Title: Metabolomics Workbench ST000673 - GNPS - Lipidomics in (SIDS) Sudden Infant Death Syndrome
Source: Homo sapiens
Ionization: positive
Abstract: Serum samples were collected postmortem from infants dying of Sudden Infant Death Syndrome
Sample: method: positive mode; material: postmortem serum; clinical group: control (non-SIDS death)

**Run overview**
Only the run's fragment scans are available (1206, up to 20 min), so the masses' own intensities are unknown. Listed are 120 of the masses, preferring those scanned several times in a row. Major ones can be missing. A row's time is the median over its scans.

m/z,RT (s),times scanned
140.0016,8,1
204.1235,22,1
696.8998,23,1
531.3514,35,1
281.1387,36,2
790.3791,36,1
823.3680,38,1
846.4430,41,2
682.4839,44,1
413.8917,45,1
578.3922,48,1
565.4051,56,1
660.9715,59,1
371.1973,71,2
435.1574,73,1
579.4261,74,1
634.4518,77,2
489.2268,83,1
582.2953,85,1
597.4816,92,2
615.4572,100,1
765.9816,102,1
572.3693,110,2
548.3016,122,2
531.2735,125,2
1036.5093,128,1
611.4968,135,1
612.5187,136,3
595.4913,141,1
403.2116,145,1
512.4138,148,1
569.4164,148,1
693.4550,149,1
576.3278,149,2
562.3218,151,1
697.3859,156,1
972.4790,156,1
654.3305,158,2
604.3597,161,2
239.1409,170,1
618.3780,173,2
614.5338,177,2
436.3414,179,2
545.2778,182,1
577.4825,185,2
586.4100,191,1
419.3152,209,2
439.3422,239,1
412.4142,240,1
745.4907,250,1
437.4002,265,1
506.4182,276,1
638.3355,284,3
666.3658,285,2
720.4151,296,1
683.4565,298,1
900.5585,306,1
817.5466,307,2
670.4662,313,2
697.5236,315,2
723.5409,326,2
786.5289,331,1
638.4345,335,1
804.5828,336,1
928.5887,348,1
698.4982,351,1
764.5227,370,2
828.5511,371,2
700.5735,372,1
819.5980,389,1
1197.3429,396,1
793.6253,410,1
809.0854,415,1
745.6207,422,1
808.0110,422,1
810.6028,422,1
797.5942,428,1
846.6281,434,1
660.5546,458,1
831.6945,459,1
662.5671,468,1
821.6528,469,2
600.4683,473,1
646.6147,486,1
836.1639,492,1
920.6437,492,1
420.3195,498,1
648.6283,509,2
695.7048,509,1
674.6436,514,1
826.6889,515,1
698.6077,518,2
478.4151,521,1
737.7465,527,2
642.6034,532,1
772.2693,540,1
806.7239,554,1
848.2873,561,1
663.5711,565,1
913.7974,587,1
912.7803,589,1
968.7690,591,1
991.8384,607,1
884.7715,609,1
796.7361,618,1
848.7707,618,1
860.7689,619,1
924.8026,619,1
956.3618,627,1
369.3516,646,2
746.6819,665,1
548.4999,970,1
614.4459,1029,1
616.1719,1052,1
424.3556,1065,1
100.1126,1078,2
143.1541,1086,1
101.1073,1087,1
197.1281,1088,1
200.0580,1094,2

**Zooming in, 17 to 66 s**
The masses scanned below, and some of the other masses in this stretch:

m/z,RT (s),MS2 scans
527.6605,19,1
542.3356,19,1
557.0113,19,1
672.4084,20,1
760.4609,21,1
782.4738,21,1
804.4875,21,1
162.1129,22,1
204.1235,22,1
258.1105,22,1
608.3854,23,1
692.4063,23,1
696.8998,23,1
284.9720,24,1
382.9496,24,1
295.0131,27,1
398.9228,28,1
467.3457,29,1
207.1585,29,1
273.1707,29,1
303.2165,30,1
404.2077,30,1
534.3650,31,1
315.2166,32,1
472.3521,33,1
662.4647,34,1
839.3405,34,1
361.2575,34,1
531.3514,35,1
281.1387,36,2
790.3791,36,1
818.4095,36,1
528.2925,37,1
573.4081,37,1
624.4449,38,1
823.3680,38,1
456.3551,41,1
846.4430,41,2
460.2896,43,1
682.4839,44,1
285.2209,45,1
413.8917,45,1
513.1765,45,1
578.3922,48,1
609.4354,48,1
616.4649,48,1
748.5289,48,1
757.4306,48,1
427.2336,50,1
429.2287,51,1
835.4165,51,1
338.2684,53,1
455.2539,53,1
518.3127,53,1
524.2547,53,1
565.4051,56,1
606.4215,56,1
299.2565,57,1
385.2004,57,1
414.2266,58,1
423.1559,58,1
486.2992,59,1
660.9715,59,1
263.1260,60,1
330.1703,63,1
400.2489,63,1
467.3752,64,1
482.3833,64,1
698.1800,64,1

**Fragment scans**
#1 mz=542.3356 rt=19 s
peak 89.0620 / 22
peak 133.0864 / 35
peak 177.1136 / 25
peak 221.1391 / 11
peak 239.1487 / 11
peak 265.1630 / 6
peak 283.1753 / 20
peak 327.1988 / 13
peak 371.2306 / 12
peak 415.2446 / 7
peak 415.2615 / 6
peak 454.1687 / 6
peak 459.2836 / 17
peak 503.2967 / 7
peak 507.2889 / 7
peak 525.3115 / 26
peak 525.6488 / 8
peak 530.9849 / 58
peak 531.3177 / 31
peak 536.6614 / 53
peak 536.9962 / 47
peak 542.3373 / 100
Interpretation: Losses from the precursor: NH3 to 525.3115. Small ions: 133.0864 C6H13O3+. Commonly read as 133.0864 (polyethylene glycol unit), though other structures fit.

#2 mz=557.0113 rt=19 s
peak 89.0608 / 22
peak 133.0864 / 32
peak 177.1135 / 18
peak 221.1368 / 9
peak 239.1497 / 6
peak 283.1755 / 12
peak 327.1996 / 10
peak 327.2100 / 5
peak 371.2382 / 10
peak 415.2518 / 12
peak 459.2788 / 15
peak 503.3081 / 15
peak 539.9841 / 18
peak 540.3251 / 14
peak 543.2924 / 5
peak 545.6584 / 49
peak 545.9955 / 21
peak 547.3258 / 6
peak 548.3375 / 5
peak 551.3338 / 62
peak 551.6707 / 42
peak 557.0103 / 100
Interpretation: Losses from the precursor: NH3 to 539.9841. Small ions: 133.0864 C6H13O3+, 89.0608 C4H9O2+. Commonly read as 133.0864 (polyethylene glycol unit), 89.0608 (polyethylene glycol unit), though other structures fit.

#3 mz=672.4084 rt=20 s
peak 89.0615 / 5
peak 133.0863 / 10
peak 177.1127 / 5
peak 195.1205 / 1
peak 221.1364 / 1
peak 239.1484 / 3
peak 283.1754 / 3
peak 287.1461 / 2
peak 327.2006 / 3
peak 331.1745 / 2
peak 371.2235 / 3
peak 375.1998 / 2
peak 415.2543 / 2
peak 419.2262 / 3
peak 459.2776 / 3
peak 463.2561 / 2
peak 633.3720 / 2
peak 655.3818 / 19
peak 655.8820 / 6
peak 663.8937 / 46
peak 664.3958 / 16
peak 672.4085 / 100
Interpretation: Losses from the precursor: NH3 to 655.3818. Small ions: 133.0863 C6H13O3+. Commonly read as 133.0863 (polyethylene glycol unit), though other structures fit.

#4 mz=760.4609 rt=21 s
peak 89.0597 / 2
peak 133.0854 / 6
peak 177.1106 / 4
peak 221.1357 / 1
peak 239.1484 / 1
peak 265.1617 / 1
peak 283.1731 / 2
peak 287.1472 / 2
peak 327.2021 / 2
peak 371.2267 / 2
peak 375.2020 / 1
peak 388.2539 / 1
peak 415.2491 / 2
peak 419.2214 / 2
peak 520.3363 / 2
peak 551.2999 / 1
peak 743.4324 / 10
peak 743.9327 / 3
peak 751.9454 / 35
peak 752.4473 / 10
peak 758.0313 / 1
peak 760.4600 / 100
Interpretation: Losses from the precursor: NH3 to 743.4324. Small ions: 89.0597 C4H9O2+.

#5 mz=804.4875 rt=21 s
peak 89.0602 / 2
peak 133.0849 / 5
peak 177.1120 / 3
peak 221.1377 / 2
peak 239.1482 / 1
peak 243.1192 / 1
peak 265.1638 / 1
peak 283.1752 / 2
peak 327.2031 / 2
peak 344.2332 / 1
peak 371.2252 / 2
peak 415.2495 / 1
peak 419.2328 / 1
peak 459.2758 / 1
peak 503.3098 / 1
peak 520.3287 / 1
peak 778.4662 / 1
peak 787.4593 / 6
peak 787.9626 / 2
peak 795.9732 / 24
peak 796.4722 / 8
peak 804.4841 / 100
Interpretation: Losses from the precursor: NH3 to 787.4593. Small ions: 89.0602 C4H9O2+.

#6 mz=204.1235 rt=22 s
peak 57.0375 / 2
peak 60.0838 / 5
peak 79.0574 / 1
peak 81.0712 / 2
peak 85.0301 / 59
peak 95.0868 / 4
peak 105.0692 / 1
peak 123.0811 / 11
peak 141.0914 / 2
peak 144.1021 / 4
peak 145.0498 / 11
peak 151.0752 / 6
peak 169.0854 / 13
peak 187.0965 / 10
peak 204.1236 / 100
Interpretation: Likely Acetylcarnitine, CC(=O)OC(CC(=O)O)C[N+](C)(C)C (C9H18NO4, [M]+).

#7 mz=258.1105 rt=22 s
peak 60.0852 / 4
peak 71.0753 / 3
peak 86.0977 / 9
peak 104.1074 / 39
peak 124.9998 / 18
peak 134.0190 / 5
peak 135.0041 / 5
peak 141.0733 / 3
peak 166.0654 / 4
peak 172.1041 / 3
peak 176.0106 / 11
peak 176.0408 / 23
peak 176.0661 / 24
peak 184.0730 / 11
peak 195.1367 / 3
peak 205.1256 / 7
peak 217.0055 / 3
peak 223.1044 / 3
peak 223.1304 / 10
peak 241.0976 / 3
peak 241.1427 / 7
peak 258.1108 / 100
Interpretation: Ion formula C8H21NO6P+; adduct and structure open.

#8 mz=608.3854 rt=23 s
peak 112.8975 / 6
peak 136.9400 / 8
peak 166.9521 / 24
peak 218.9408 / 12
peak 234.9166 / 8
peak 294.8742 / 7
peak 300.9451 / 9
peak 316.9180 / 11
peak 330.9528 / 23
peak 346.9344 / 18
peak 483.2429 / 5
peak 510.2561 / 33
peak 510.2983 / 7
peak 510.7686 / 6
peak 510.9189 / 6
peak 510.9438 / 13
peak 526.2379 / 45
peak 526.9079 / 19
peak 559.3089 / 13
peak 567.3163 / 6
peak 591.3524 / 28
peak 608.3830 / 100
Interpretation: Best ion formula, uncertain: C26H58NO14+. The call may need more than this one scan.

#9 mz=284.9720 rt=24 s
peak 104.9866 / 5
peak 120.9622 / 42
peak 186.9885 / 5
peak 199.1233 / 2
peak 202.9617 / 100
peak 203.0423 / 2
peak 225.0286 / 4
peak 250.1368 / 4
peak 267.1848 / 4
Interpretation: Reads as inorganic or metal-containing ion.

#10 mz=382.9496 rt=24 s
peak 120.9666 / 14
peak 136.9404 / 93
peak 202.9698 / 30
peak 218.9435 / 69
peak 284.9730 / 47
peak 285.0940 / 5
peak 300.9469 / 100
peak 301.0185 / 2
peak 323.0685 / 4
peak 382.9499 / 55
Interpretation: Reads as inorganic or metal-containing ion.

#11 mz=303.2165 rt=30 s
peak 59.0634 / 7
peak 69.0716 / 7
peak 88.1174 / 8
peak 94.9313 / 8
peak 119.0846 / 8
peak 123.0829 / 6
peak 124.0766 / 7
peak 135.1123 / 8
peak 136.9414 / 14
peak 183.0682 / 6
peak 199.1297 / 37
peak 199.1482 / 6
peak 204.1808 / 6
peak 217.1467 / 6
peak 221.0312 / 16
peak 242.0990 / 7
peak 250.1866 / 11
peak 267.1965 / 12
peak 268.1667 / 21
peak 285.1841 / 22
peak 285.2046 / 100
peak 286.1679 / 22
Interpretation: Losses from the precursor: 2 H2O to 267.1965. Small ions: 124.0766 C7H10NO+.

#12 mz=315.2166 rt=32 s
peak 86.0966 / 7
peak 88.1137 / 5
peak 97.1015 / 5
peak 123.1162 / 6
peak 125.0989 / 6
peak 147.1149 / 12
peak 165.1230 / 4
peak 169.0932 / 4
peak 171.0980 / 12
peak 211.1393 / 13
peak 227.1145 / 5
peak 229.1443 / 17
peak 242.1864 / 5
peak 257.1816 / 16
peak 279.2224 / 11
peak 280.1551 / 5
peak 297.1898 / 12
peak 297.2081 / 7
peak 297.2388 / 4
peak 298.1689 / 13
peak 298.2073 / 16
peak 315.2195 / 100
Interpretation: Small ions: 165.1230 C6H17N2O3+, 123.1162 C9H15+, 97.1015 C7H13+, 86.0966 C5H12N+. Commonly read as 86.0966 (leucine or isoleucine immonium), though other structures fit.

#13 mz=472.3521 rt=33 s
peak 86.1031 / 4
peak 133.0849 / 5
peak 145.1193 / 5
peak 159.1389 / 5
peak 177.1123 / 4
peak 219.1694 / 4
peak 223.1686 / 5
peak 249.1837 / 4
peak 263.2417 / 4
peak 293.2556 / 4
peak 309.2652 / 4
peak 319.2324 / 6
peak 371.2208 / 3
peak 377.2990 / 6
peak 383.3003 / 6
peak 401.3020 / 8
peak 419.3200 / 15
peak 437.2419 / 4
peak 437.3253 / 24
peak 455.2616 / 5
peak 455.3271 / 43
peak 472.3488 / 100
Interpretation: Losses from the precursor: NH3 to 455.3271. Small ions: 159.1389 C9H19O2+.

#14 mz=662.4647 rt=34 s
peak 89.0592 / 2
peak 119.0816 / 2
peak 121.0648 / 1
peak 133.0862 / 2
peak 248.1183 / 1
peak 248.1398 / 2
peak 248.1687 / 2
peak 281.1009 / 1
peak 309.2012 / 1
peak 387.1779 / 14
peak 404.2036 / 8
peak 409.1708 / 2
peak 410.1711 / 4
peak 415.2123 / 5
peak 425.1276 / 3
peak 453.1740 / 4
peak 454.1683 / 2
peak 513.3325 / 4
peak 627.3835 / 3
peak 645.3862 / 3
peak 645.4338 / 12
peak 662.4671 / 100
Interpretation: Small ions: 119.0816 C4H11N2O2+, 89.0592 C4H9O2+. Commonly read as 89.0592 (polyethylene glycol unit), though other structures fit.

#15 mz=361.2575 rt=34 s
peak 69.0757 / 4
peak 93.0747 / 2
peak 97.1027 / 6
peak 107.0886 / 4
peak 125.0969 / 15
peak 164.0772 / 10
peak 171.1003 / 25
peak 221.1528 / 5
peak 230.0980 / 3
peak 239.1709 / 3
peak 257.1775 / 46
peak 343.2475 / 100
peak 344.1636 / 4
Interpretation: Losses from the precursor: H2O to 343.2475. Small ions: 125.0969 C8H13O+.

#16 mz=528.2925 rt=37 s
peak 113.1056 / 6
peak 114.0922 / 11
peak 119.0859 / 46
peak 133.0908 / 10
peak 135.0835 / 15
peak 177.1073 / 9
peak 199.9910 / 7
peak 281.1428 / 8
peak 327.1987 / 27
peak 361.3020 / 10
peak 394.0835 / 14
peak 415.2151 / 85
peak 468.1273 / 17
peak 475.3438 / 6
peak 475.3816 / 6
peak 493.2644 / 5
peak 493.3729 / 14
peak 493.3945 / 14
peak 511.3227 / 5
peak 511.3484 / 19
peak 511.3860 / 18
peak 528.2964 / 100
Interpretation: Small ions: 119.0859 C9H11+, 114.0922 C6H12NO+.

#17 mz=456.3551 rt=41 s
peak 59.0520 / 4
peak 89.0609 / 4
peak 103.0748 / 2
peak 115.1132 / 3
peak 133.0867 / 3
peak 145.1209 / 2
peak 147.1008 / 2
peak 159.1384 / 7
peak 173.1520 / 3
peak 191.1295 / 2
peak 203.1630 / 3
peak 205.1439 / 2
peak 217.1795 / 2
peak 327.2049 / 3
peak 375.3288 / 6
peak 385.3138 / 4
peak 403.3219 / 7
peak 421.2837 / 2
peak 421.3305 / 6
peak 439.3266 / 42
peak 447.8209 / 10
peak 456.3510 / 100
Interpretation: Small ions: 159.1384 C9H19O2+, 133.0867 C6H13O3+.

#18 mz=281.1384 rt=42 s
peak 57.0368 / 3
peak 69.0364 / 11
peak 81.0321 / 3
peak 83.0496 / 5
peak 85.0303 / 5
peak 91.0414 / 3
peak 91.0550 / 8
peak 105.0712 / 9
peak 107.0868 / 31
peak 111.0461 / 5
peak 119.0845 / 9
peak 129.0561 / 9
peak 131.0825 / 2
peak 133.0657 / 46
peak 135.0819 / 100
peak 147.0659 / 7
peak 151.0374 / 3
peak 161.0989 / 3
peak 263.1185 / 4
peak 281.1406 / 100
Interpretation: Best ion formula, uncertain: C15H21O5+. The call may need more than this one scan.

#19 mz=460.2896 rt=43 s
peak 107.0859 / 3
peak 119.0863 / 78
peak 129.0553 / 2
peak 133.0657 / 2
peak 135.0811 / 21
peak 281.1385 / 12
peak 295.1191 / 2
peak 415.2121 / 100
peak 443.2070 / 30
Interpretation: Small ions: 135.0811 C9H11O+, 119.0863 C9H11+.

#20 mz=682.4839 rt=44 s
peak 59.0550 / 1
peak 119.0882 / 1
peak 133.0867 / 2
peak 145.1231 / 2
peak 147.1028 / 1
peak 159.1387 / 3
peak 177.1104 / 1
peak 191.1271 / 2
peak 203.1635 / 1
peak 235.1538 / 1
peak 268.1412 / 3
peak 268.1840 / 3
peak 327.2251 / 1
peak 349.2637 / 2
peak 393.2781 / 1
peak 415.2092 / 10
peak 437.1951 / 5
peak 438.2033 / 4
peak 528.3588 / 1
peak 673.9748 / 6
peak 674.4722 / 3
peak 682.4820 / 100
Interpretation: Small ions: 159.1387 C9H19O2+, 145.1231 C8H17O2+, 133.0867 C6H13O3+. Commonly read as 133.0867 (polyethylene glycol unit), though other structures fit.

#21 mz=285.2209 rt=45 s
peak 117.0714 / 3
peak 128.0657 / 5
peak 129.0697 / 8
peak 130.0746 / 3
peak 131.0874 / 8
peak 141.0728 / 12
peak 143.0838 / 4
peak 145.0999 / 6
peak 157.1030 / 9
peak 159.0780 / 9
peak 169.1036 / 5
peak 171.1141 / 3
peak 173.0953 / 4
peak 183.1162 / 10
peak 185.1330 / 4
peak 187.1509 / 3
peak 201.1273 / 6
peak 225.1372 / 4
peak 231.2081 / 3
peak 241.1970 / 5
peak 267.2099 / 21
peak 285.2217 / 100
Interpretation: Ion formula C20H29O+; adduct and structure open.

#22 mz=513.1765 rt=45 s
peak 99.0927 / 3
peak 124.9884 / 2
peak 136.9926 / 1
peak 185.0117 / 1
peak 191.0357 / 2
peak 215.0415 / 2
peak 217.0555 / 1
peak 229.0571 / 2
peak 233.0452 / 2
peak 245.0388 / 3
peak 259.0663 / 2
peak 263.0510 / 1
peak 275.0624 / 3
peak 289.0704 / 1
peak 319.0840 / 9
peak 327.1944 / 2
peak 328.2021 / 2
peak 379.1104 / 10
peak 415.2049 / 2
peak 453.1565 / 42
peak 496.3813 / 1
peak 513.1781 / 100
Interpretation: Losses from the precursor: C2H4O2 to 453.1565. Small ions: 99.0927 C5H11N2+.

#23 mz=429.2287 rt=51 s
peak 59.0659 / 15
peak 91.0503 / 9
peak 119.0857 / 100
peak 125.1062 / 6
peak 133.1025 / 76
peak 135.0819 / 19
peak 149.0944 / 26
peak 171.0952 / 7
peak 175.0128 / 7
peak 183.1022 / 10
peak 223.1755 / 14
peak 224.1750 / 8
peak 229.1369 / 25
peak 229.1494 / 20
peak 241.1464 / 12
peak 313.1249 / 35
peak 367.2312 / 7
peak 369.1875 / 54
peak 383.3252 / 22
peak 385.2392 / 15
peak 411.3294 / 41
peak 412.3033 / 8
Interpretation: Losses from the precursor: CO2 to 385.2392. Small ions: 119.0857 C9H11+.

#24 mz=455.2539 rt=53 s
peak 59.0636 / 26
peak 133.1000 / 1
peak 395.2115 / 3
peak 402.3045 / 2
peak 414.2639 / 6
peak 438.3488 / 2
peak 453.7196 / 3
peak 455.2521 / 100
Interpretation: Ion formula C26H35N2O5+; adduct and structure open. This ion alone may not settle the call.

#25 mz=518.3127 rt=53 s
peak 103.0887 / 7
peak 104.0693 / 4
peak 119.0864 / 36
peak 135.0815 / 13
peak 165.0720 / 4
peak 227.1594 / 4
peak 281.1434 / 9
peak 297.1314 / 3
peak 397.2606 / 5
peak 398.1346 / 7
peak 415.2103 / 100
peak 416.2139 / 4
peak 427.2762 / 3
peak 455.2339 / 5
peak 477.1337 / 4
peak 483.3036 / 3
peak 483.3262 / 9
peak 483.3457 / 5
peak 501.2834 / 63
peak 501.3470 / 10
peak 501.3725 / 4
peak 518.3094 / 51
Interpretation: Small ions: 135.0815 C9H11O+, 119.0864 C9H11+.

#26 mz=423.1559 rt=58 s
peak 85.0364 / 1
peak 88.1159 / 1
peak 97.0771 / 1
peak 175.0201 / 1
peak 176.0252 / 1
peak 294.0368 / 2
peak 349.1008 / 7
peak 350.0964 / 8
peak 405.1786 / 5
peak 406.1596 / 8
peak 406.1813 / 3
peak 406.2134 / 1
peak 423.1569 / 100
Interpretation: Ion formula C23H28KO5+; adduct and structure open. This ion alone may not settle the call.

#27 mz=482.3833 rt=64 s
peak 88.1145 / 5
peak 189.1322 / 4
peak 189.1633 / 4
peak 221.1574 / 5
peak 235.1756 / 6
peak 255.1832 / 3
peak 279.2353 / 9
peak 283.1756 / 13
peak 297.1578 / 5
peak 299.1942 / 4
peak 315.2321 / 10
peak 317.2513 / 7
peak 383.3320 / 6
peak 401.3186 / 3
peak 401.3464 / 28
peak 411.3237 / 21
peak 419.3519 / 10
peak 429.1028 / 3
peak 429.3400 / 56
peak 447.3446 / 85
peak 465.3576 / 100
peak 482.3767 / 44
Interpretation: Losses from the precursor: NH3 to 465.3576, H2O + NH3 to 447.3446.

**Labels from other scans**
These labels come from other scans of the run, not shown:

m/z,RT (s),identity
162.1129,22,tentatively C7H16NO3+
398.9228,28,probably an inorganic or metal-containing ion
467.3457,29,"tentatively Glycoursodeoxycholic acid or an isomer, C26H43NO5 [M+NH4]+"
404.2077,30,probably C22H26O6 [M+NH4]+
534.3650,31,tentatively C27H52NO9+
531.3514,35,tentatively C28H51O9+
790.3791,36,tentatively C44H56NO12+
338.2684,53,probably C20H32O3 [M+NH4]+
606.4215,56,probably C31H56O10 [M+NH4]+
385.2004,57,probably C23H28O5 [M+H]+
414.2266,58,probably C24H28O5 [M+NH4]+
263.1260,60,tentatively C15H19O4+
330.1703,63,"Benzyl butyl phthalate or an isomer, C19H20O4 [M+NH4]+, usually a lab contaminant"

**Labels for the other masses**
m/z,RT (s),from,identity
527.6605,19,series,"likely a PEG-type polymer or detergent, in a series with steps of C2H4O"
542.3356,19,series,"likely a PEG-type polymer or detergent, in a series with steps of C2H4O"
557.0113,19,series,"likely a PEG-type polymer or detergent, in a series with steps of C2H4O"
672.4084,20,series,"likely a PEG-type polymer or detergent, in a series with steps of C2H4O"
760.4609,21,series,"likely a PEG-type polymer or detergent, in a series with steps of C2H4O"
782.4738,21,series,"likely a PEG-type polymer or detergent, in a series with steps of C2H4O"
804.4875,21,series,"likely a PEG-type polymer or detergent, in a series with steps of C2H4O"
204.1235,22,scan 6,"likely Acetylcarnitine, C9H18NO4 [M]+"
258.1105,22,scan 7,probably C8H21NO6P+
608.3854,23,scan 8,tentatively C26H58NO14+
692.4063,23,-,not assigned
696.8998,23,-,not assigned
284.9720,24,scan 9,probably an inorganic or metal-containing ion
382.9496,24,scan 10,probably an inorganic or metal-containing ion
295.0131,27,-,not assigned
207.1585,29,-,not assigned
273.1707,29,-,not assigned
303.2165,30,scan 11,not assigned
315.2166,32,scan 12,not assigned
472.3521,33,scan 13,not assigned
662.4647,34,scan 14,not assigned
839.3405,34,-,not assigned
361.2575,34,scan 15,not assigned
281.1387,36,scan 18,tentatively C15H21O5+
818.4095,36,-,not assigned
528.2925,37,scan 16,not assigned
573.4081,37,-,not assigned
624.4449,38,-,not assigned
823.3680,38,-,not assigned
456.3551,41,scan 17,not assigned
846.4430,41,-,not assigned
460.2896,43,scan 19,not assigned
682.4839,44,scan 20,not assigned
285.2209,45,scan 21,probably C20H29O+
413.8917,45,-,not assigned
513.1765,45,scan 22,not assigned
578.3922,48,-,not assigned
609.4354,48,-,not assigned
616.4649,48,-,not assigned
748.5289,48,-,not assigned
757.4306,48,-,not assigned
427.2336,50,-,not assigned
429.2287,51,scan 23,not assigned
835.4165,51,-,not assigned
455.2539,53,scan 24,probably C26H35N2O5+
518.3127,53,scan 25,not assigned
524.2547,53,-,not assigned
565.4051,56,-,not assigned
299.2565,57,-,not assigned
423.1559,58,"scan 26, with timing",probably [M+K]+ of the molecule that gives 385.2004 (C23H28O5)
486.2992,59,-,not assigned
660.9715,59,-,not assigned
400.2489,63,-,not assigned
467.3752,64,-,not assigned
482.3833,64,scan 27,not assigned
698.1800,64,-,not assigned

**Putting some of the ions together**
- At 57 s, 2 masses probably come from one molecule, C23H28O5: 385.2004 [M+H]+ and 423.1559 [M+K]+.